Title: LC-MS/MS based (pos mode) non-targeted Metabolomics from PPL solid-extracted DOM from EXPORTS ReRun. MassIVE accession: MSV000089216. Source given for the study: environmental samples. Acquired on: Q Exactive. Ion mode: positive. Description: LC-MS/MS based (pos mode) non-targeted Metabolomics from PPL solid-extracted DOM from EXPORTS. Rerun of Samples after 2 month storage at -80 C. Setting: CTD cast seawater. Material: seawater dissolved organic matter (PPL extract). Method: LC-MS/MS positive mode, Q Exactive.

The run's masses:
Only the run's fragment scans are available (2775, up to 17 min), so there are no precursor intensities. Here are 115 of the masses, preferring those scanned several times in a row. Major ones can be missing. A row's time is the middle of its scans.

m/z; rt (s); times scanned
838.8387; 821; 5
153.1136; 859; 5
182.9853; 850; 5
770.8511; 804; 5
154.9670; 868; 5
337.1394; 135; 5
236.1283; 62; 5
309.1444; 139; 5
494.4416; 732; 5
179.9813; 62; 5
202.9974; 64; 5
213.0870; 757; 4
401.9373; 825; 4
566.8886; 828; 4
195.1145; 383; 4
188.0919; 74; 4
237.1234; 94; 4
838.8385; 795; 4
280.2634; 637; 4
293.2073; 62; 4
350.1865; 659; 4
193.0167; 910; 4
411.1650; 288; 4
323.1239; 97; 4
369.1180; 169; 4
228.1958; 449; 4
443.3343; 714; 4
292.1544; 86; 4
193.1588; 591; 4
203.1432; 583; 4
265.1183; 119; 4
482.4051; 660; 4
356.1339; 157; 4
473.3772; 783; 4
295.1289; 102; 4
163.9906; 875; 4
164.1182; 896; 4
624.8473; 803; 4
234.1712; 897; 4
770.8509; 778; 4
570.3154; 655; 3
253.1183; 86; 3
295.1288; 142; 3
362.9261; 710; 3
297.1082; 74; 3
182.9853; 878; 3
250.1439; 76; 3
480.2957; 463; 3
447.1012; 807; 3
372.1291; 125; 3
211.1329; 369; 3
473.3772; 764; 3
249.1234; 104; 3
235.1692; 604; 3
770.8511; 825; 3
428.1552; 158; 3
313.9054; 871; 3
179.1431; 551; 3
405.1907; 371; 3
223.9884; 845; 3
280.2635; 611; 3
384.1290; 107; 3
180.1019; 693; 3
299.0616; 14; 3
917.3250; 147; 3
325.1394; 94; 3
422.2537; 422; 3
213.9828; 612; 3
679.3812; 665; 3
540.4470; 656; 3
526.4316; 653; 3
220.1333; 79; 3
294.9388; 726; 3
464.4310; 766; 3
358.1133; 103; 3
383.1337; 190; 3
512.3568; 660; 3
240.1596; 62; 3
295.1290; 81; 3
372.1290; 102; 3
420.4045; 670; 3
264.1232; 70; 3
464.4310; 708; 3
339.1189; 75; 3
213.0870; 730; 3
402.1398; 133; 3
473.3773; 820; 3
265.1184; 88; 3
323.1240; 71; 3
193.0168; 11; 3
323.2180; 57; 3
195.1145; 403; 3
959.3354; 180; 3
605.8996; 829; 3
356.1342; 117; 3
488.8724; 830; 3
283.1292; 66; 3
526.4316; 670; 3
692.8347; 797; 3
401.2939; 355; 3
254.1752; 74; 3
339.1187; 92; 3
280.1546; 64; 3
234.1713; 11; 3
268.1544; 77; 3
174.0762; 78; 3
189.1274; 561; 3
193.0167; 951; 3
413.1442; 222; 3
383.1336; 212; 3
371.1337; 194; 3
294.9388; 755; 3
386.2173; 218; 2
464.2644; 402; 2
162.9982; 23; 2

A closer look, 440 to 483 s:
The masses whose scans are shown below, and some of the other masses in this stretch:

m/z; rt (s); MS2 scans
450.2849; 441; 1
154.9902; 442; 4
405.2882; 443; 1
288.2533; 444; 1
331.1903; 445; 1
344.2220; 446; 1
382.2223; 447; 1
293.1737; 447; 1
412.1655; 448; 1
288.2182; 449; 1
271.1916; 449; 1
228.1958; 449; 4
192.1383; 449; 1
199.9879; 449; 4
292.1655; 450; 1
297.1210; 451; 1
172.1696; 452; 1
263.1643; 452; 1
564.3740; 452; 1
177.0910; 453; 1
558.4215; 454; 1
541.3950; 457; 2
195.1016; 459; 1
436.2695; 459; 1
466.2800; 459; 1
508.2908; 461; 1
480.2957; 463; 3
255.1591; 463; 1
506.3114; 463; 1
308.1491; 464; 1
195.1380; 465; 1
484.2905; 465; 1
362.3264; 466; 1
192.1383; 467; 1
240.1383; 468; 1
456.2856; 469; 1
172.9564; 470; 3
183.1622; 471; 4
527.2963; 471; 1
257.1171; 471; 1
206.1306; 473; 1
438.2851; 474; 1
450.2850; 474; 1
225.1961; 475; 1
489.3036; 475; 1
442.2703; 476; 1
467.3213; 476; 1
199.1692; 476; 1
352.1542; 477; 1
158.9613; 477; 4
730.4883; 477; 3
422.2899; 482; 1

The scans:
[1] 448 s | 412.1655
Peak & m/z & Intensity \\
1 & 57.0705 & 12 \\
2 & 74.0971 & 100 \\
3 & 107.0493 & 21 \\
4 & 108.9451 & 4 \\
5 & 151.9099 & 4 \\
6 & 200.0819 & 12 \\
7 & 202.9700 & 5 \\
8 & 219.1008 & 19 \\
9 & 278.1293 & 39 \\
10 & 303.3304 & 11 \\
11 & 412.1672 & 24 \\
The ion is C25H22N3O3+.

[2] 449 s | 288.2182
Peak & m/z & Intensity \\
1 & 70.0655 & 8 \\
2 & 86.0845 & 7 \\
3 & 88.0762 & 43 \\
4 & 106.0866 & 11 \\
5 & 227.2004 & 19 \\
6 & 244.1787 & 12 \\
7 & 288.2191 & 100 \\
Tentative composition C15H30NO4+. (p = 0.57).
Fragment ions:
- 288.2191 C15H30NO4+ (precursor)
- 227.2004 C14H27O2+ loss of CH3NO2
- 106.0866 C4H12NO2+
- 88.0762 C4H10NO+
- 70.0655 C4H8N+

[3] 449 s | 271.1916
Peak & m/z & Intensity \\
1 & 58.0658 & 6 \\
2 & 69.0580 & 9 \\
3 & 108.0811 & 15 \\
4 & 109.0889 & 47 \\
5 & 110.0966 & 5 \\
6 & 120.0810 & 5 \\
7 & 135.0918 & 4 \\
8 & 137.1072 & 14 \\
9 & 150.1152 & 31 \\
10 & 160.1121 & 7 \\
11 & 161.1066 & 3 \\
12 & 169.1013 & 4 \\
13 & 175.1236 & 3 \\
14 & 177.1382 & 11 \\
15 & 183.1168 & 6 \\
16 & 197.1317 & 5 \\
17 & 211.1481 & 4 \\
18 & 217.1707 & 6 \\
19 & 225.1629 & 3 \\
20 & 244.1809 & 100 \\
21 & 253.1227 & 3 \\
Mass differences fit HCN to 244.1809. Formula candidates: C16H23N4+ 0.72. If right, neutral C16H22N4, [M+H]+. Under C16H23N4+: fragment formulas: 244.1809 C15H22N3+, 217.1707 C14H21N2+, 183.1168 C14H15+, 177.1382 C11H17N2+, 160.1121 C11H14N+, 137.1072 C8H13N2+, 120.0810 C8H10N+, 110.0966 C7H12N+, 108.0811 C7H10N+, 58.0658 C3H8N+.

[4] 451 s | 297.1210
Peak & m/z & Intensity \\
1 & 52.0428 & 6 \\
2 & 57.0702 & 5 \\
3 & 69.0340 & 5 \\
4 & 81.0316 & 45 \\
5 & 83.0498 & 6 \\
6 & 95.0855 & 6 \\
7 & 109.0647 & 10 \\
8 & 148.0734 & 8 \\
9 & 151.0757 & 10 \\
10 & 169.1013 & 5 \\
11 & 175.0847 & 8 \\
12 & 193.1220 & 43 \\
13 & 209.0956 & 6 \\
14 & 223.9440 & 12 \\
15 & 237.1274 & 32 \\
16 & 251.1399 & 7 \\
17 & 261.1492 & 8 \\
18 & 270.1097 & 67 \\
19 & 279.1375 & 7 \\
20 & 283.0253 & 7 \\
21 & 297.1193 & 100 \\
Mass differences fit HCN to 270.1097. Small ions: 169.1013 C13H13+, 151.0757 C9H11O2+, 109.0647 C7H9O+, 95.0855 C7H11+, 83.0498 C5H7O+, 69.0340 C4H5O+, 57.0702 C4H9+.

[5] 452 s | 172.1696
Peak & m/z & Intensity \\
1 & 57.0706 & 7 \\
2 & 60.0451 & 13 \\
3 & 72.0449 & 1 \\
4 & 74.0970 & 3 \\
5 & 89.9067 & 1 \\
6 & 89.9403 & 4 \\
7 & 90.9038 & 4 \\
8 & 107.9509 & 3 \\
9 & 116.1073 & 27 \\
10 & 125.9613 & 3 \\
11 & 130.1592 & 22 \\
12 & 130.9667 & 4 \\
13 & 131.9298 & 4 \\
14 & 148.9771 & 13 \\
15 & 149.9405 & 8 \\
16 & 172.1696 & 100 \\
Tentatively N,N-Dibutylacetamide, CCCCN(CCCC)C(C)=O (C10H21NO, [M+H]+). (p = 0.67).
Fragment ions:
- 172.1696 C10H22NO+ (precursor)
- 130.1592 C8H20N+ loss of C2H2O
- 116.1073 C6H14NO+ loss of C4H8
- 74.0970 C4H12N+ loss of C6H10O
- 60.0451 C2H6NO+
- 57.0706 C4H9+
Ranked candidates for C10H21NO [M+H]+:
- N,N-Dibutylacetamide, CCCCN(CCCC)C(C)=O (0.67)
- something else (0.33)

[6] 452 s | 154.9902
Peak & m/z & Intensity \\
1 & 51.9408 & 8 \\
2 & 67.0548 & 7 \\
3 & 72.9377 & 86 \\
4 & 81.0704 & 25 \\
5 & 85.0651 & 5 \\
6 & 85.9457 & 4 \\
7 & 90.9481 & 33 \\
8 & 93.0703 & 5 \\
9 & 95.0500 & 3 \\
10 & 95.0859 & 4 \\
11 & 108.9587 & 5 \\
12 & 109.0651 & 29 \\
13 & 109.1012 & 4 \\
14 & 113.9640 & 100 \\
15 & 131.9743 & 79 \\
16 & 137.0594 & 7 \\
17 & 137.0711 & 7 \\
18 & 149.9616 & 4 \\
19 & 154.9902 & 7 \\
Reads as inorganic or metal-containing ion. (p = 0.80)

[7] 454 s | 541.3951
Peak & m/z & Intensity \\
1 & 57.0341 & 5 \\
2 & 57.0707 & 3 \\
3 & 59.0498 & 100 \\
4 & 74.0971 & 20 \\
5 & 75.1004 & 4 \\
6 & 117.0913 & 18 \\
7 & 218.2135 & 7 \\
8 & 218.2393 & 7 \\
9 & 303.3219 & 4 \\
[M+H]+ of C27H56O10, probably PPG (9), CC(O)COC(C)COC(C)COC(C)COC(C)COC(C)COC(C)COC(C)COC(C)CO. (p = 0.71).
Fragment ions:
- 117.0913 C6H13O2+
- 59.0498 C3H7O+
- 57.0341 C3H5O+
Ranked candidates for C27H56O10 [M+H]+:
- PPG (9), CC(O)COC(C)COC(C)COC(C)COC(C)COC(C)COC(C)COC(C)COC(C)CO (0.71)
- something else (0.29)

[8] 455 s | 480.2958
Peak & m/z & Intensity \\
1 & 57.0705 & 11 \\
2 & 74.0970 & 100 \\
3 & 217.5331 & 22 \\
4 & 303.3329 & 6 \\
Tentative composition C26H42NO7+. This ion alone may not settle the call. (p = 0.73).
Fragment ions:
- 74.0970 C4H12N+
- 57.0705 C4H9+

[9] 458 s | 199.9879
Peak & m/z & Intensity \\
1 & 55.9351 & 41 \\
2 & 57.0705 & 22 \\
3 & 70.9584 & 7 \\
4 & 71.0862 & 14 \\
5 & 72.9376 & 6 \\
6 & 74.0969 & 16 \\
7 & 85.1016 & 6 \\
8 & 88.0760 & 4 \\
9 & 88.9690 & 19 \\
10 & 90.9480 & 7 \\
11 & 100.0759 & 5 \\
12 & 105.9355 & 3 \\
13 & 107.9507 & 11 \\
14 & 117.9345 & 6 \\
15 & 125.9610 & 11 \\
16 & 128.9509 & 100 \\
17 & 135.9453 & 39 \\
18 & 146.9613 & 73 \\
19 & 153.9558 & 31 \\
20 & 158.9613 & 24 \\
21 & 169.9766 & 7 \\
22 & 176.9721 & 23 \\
Reads as inorganic or metal-containing ion. (p = 0.80)

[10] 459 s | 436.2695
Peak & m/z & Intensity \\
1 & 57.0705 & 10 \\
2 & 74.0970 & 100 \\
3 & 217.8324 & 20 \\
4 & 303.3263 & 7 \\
Tentative composition C24H38NO6+. A better scan would help confirm this. (p = 0.80).
Fragment ions:
- 74.0970 C4H12N+
- 57.0705 C4H9+

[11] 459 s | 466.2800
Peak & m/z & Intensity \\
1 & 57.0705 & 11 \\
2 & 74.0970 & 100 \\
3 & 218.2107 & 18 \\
Tentative composition C25H40NO7+. This ion alone may not settle the call. (p = 0.60).
Fragment ions:
- 74.0970 C4H12N+
- 57.0705 C4H9+

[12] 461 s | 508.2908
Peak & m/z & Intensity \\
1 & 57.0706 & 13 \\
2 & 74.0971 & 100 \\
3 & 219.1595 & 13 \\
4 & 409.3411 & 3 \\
Tentative composition C27H42NO8+. (p = 0.73).
Fragment ions:
- 219.1595 C11H23O4+
- 74.0971 C4H12N+
- 57.0706 C4H9+

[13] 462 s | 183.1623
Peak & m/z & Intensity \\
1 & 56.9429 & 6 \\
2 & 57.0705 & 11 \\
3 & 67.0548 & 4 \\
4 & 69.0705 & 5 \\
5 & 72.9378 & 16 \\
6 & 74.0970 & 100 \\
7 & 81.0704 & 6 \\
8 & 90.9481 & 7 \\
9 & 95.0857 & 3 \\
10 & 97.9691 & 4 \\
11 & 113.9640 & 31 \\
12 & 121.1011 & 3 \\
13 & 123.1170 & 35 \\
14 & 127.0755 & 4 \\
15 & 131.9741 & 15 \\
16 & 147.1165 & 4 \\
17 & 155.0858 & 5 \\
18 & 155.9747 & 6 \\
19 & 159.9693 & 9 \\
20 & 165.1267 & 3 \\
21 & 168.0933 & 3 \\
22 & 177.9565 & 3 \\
Small ions: 123.1170 C9H15+, 74.0970 C4H12N+.

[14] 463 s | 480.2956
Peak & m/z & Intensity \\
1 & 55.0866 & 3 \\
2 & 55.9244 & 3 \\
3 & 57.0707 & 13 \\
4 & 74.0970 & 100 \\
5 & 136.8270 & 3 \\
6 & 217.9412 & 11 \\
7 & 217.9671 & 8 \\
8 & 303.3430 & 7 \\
Tentative composition C26H42NO7+. A better scan would help confirm this. (p = 0.70).
Fragment ions:
- 74.0970 C4H12N+
- 57.0707 C4H9+

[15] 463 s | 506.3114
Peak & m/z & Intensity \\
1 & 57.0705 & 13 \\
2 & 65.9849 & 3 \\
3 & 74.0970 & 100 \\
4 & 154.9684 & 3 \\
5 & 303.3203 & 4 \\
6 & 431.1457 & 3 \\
Tentative composition C28H44NO7+. A better scan would help confirm this. (p = 0.77).
Fragment ions:
- 74.0970 C4H12N+
- 57.0705 C4H9+

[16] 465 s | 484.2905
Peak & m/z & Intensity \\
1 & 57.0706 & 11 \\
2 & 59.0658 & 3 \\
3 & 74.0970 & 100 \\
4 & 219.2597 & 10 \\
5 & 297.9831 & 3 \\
Tentative composition C25H42NO8+. (p = 0.54).
Fragment ions:
- 74.0970 C4H12N+
- 57.0706 C4H9+

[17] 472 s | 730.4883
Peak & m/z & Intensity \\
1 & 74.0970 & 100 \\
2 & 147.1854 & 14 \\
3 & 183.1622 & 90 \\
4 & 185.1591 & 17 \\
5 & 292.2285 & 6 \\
Formula candidates: C42H68NO9+ 0.62. If right, neutral C42H67NO9, [M+H]+. Under C42H68NO9+: assigned product ions: 292.2285 C18H30NO2+, 74.0970 C4H12N+.

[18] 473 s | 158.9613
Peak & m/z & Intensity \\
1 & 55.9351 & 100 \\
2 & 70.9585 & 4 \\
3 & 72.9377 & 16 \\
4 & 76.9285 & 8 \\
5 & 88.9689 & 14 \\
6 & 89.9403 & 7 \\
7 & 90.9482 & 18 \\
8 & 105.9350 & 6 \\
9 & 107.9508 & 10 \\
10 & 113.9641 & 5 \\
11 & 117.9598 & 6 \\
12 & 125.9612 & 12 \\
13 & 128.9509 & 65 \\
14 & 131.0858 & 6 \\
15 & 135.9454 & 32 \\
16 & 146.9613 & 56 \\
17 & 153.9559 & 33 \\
Reads as salt cluster ion. (p = 0.80)

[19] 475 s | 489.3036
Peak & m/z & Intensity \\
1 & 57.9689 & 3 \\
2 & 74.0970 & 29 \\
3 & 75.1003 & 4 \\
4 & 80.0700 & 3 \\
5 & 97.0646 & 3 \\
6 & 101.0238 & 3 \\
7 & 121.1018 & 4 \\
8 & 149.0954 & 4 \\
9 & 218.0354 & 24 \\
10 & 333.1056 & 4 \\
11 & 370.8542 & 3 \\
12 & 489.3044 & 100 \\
Small ions: 121.1018 C9H13+, 101.0238 C4H5O3+, 97.0646 C6H9O+, 74.0970 C4H12N+.

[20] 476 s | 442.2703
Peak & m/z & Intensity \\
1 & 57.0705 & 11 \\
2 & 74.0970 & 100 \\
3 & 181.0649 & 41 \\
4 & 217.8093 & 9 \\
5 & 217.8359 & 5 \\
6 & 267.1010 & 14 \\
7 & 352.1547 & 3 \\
Formula candidates: C25H36N3O4+ 0.55. If right, neutral C25H35N3O4, [M+H]+. Under C25H36N3O4+: assigned ions: 181.0649 C13H9O+, 74.0970 C4H12N+, 57.0705 C4H9+.

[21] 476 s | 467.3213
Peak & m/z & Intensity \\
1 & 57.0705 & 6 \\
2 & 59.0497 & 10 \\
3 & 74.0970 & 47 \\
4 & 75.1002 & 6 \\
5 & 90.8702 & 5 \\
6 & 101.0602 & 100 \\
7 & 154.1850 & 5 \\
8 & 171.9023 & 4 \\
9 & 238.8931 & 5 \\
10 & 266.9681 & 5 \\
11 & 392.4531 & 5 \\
Small ions: 101.0602 C5H9O2+, 74.0970 C4H12N+, 59.0497 C3H7O+.

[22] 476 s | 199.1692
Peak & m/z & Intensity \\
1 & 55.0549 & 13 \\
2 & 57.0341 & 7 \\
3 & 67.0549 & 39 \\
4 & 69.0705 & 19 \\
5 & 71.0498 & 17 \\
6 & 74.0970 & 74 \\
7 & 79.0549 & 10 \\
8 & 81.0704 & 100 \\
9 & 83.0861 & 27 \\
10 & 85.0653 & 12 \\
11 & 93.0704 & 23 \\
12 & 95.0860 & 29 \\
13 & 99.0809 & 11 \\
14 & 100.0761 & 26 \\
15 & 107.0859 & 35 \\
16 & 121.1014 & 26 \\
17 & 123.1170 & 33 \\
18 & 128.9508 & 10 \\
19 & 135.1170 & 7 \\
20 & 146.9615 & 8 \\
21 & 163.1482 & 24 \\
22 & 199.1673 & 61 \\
Mass differences fit 2 H2O to 163.1482. Small ions: 123.1170 C9H15+, 99.0809 C6H11O+, 95.0860 C7H11+, 85.0653 C5H9O+, 83.0861 C6H11+, 81.0704 C6H9+, 69.0705 C5H9+.

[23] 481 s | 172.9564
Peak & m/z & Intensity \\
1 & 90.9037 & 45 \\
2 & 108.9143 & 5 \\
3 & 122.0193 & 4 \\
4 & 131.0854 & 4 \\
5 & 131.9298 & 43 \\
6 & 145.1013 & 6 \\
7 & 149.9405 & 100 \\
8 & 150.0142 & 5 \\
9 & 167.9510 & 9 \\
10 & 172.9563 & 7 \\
Reads as inorganic or metal-containing ion. (p = 0.80)

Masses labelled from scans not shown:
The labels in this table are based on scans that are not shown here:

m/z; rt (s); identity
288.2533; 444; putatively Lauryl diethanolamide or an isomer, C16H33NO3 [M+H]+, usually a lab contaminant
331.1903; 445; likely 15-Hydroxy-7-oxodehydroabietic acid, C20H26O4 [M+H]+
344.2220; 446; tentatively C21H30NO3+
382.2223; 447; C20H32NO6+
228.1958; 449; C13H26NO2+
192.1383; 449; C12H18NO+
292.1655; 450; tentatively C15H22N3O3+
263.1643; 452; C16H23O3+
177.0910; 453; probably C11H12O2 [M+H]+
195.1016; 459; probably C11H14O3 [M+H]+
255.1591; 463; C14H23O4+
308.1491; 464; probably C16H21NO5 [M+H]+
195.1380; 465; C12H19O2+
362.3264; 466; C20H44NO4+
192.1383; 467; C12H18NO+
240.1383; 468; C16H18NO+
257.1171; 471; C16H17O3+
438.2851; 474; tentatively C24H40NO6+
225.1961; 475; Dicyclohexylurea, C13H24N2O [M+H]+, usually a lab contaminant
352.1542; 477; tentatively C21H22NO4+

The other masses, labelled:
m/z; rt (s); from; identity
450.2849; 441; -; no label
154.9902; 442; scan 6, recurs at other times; probably an inorganic or metal-containing ion (perhaps background, or a peak's tail)
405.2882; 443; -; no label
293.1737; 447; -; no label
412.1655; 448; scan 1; probably C25H22N3O3+
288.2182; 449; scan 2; tentatively C15H30NO4+
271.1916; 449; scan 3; no label
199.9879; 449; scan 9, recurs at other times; probably an inorganic or metal-containing ion (perhaps background, or a peak's tail)
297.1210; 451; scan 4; no label
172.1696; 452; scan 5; tentatively N,N-Dibutylacetamide, C10H21NO [M+H]+, usually a lab contaminant
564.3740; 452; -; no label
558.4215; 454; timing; probably [M+NH4]+ of the molecule that gives 541.3950 (likely PPG (9)), usually a lab contaminant
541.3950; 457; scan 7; likely PPG (9), C27H56O10 [M+H]+, usually a lab contaminant
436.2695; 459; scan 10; tentatively C24H38NO6+
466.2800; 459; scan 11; tentatively C25H40NO7+
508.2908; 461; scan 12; tentatively C27H42NO8+
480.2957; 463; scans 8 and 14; tentatively C26H42NO7+
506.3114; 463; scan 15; tentatively C28H44NO7+
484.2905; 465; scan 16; tentatively C25H42NO8+
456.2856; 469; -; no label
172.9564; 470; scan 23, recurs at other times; probably an inorganic or metal-containing ion (perhaps background, or a peak's tail)
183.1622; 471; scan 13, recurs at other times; no label (perhaps background, or a peak's tail)
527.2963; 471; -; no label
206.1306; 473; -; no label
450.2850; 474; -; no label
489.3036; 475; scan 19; no label
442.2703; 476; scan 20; no label
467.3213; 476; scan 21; no label
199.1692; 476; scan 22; no label
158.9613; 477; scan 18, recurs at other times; probably a salt cluster ion (perhaps background, or a peak's tail)
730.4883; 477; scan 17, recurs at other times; no label (perhaps background, or a peak's tail)
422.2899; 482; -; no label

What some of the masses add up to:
- At 457 s, 2 masses probably come from one molecule, likely PPG (9) (C27H56O10), usually a lab contaminant: 541.3950 [M+H]+ and 558.4215 [M+NH4]+.